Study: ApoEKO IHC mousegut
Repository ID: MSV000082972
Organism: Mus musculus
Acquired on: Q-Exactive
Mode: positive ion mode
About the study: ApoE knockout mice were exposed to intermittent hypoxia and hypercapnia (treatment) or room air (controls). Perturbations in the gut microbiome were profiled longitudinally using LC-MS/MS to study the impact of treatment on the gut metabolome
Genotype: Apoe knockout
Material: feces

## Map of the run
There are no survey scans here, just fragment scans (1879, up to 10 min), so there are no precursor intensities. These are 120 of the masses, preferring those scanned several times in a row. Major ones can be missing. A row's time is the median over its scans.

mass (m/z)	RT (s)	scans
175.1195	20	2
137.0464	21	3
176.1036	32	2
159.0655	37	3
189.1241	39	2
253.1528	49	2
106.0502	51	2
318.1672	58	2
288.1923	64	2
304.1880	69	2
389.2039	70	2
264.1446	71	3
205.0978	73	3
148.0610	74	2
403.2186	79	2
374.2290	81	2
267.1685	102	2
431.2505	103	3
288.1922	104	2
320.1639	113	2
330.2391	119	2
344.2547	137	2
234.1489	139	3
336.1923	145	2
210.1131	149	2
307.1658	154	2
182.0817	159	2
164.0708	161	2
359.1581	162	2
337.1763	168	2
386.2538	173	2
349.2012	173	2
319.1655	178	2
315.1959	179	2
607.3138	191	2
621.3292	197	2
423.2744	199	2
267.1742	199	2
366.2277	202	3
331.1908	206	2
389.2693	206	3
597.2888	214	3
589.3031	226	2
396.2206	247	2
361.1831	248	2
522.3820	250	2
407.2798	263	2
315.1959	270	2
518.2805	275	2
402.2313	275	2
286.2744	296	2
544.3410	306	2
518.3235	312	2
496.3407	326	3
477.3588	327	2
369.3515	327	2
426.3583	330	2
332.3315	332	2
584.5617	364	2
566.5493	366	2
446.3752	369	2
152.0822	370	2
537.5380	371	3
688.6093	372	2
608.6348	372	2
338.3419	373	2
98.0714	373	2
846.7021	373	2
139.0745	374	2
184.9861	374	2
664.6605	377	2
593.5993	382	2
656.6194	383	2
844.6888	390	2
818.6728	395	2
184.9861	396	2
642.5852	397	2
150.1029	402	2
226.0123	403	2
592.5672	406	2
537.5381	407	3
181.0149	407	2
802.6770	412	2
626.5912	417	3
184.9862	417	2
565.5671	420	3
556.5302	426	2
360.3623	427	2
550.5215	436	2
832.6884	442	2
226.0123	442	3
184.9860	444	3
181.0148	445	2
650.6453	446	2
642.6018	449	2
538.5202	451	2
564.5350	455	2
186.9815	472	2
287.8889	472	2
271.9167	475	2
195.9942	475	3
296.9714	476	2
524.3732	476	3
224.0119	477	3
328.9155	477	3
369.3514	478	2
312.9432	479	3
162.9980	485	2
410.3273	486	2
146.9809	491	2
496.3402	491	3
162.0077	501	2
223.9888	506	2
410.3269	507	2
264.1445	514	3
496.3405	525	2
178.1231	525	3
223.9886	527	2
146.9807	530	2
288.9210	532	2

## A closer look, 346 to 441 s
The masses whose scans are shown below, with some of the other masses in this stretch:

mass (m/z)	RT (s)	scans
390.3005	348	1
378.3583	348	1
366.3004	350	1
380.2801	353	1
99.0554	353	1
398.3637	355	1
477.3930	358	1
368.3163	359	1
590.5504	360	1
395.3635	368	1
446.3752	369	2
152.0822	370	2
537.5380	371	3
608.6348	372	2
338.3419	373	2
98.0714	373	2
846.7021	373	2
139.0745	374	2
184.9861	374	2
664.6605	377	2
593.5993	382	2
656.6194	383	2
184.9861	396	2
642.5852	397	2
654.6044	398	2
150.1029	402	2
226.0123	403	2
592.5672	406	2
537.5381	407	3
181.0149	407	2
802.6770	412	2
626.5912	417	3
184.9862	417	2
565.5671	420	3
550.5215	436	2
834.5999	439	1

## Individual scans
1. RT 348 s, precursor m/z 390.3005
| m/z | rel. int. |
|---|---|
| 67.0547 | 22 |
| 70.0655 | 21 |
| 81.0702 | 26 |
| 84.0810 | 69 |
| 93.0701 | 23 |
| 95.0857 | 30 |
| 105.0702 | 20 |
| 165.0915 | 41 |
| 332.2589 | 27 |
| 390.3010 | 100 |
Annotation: The ion is C24H40NO3+. (p = 0.95).
Fragment ions: 390.3010 = C24H40NO3+ (precursor); 332.2589 = C21H34NO2+; 165.0915 = C10H13O2+; 105.0702 = C8H9+; 95.0857 = C7H11+; 93.0701 = C7H9+; 84.0810 = C5H10N+; 81.0702 = C6H9+; 70.0655 = C4H8N+; 67.0547 = C5H7+

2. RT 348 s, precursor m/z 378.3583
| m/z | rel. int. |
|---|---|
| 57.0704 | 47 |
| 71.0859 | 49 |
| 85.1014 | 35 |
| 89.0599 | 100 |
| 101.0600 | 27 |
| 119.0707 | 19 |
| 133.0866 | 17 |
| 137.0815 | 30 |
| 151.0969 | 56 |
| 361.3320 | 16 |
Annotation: Ion C21H48NO4+, likely [M+NH4]+ of C21H44O4; structure open. (p = 0.95).
Fragment ions: 361.3320 = C21H45O4+; 151.0969 = C6H15O4+; 137.0815 = C5H13O4+; 119.0707 = C5H11O3+; 101.0600 = C5H9O2+; 85.1014 = C6H13+; 71.0859 = C5H11+; 57.0704 = C4H9+

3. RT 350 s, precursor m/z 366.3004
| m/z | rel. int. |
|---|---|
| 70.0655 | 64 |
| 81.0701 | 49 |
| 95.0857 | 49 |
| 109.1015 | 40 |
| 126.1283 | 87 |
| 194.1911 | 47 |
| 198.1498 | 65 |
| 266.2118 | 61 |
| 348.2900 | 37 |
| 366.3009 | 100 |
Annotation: The ion is C22H40NO3+. (p = 0.99).
Fragment ions: 366.3009 = C22H40NO3+ (precursor); 348.2900 = C22H38NO2+; 266.2118 = C16H28NO2+; 198.1498 = C11H20NO2+; 194.1911 = C13H24N+; 126.1283 = C8H16N+; 109.1015 = C8H13+; 95.0857 = C7H11+; 81.0701 = C6H9+; 70.0655 = C4H8N+

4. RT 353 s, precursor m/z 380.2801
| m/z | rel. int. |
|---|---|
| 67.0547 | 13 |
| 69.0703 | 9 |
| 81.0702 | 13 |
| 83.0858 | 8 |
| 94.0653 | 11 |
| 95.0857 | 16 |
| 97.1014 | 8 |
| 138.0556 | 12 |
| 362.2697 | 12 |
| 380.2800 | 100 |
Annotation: The ion is C22H38NO4+. (p = 0.97).
Fragment ions: 380.2800 = C22H38NO4+ (precursor); 362.2697 = C22H36NO3+; 138.0556 = C7H8NO2+; 97.1014 = C7H13+; 95.0857 = C7H11+; 94.0653 = C6H8N+; 83.0858 = C6H11+; 81.0702 = C6H9+; 69.0703 = C5H9+; 67.0547 = C5H7+

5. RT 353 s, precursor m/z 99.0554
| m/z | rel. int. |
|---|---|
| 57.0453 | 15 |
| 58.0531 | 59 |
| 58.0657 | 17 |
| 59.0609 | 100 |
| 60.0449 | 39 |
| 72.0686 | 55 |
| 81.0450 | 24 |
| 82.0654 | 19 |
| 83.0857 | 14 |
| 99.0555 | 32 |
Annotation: Ion C4H7N2O+, likely [M+H]+ of C4H6N2O; structure open. (p = 0.73).
Fragment ions: 99.0555 = C4H7N2O+ (precursor); 81.0450 = C4H5N2+; 60.0449 = C2H6NO+; 57.0453 = C2H5N2+

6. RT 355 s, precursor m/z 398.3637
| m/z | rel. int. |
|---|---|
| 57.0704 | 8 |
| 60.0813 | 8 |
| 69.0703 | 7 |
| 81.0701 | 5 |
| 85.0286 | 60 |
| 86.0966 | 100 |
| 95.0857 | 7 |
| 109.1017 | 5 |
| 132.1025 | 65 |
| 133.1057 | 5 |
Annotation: Level 3: C24H47NO3 | [M+H]+ | CCCCCCCCCCCCCCCCCC(=O)NC(CC(C)C)C(=O)O or isomer Chain, branch and double-bond positions are not determined.
Fragment ions: 132.1025 = C6H14NO2+; 109.1017 = C8H13+; 95.0857 = C7H11+; 86.0966 = C5H12N+; 81.0701 = C6H9+

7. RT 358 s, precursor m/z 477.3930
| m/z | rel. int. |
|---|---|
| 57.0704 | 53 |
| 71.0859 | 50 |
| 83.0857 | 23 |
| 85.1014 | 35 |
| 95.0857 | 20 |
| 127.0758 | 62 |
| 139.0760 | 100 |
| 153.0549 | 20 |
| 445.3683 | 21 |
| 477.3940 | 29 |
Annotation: The ion is C30H53O4+. (p = 0.98).
Fragment ions: 477.3940 = C30H53O4+ (precursor); 445.3683 = C29H49O3+; 153.0549 = C8H9O3+; 139.0760 = C8H11O2+; 127.0758 = C7H11O2+; 95.0857 = C7H11+; 85.1014 = C6H13+; 83.0857 = C6H11+; 71.0859 = C5H11+; 57.0704 = C4H9+

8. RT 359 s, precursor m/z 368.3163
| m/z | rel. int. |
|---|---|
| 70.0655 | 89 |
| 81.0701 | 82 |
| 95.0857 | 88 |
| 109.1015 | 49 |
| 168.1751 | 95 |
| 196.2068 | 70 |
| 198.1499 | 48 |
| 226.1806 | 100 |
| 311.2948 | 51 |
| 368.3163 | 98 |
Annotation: Best ion formula, uncertain: C22H42NO3+. (p = 0.89).
Fragment ions: 368.3163 = C22H42NO3+ (precursor); 311.2948 = C20H39O2+; 226.1806 = C13H24NO2+; 198.1499 = C11H20NO2+; 196.2068 = C13H26N+; 168.1751 = C11H22N+; 109.1015 = C8H13+; 95.0857 = C7H11+; 81.0701 = C6H9+; 70.0655 = C4H8N+

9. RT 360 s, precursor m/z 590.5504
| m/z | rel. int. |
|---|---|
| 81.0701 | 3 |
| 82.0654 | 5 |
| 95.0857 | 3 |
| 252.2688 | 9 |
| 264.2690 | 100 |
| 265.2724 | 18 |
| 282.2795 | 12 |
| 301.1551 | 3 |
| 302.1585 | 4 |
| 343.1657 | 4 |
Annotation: Fragments are those of a ceramide. Mass fits Cer 18:1;O2/20:2, C38H71NO3, as [M+H]+. Double-bond positions are not determined.
Fragment ions: 282.2795 = C18H36NO+; 264.2690 = C18H34N+; 252.2688 = C17H34N+; 82.0654 = C5H8N+

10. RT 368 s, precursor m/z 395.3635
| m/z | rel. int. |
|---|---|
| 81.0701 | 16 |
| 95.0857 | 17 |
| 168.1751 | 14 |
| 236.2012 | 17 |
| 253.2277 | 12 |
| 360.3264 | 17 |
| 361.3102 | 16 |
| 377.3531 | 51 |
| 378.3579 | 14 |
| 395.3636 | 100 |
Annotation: Best ion formula, uncertain: C24H47N2O2+. (p = 0.78).
Fragment ions: 395.3636 = C24H47N2O2+ (precursor); 377.3531 = C24H45N2O+; 360.3264 = C24H42NO+; 253.2277 = C15H29N2O+; 236.2012 = C15H26NO+; 168.1751 = C11H22N+; 95.0857 = C7H11+; 81.0701 = C6H9+

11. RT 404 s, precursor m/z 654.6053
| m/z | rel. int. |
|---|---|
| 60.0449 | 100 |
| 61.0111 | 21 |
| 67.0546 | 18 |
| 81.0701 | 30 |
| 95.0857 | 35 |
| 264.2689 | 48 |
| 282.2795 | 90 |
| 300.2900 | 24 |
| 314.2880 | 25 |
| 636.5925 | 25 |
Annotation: The ion is C40H80NO5+. (p = 1.00).
Fragment ions: 636.5925 = C40H78NO4+; 300.2900 = C18H38NO2+; 282.2795 = C18H36NO+; 264.2689 = C18H34N+; 95.0857 = C7H11+; 81.0701 = C6H9+; 67.0546 = C5H7+; 60.0449 = C2H6NO+

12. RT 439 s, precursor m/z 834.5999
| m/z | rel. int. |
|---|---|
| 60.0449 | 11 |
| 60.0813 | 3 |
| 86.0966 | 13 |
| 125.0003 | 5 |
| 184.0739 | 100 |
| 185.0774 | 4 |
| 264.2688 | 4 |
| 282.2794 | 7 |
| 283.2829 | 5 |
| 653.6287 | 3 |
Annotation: Fragments are those of a phosphatidylcholine. Mass fits PC 40:6, C48H84NO8P, as [M+H]+.
Fragment ions: 282.2794 = C18H36NO+; 184.0739 = C5H15NO4P+; 125.0003 = C2H6O4P+; 86.0966 = C5H12N+; 60.0449 = C2H6NO+

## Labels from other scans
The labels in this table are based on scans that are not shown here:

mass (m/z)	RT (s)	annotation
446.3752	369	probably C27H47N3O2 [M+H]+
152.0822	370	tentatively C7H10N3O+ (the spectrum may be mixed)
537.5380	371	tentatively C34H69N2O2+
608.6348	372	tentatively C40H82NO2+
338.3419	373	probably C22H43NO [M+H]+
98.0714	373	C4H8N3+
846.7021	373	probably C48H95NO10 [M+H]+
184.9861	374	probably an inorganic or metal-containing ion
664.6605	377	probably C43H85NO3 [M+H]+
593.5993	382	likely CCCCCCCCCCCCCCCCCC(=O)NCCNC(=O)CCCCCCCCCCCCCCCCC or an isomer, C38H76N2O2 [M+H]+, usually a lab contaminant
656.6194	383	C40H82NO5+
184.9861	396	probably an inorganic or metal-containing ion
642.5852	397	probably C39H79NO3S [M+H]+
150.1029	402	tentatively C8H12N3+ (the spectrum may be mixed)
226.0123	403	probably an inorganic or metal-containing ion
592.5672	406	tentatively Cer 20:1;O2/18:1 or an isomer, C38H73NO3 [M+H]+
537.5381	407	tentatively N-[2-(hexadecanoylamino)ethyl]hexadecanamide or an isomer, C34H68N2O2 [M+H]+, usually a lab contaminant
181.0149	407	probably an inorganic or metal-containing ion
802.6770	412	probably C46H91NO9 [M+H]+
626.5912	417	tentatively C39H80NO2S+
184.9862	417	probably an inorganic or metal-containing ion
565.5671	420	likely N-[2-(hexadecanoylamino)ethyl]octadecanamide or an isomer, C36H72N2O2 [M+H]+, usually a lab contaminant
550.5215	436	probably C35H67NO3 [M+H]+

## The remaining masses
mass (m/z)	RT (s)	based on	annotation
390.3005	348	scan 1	C24H40NO3+
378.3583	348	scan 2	probably C21H44O4 [M+NH4]+
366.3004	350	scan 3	C22H40NO3+
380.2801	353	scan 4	C22H38NO4+
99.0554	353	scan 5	probably C4H6N2O [M+H]+
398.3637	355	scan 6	tentatively CCCCCCCCCCCCCCCCCC(=O)NC(CC(C)C)C(=O)O or an isomer, C24H47NO3 [M+H]+
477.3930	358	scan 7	C30H53O4+
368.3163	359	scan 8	tentatively C22H42NO3+
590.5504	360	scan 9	Cer 18:1;O2/20:2, C38H71NO3 [M+H]+
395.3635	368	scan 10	tentatively C24H47N2O2+
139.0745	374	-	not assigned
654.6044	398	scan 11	C40H80NO5+
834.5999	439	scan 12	PC 40:6, C48H84NO8P [M+H]+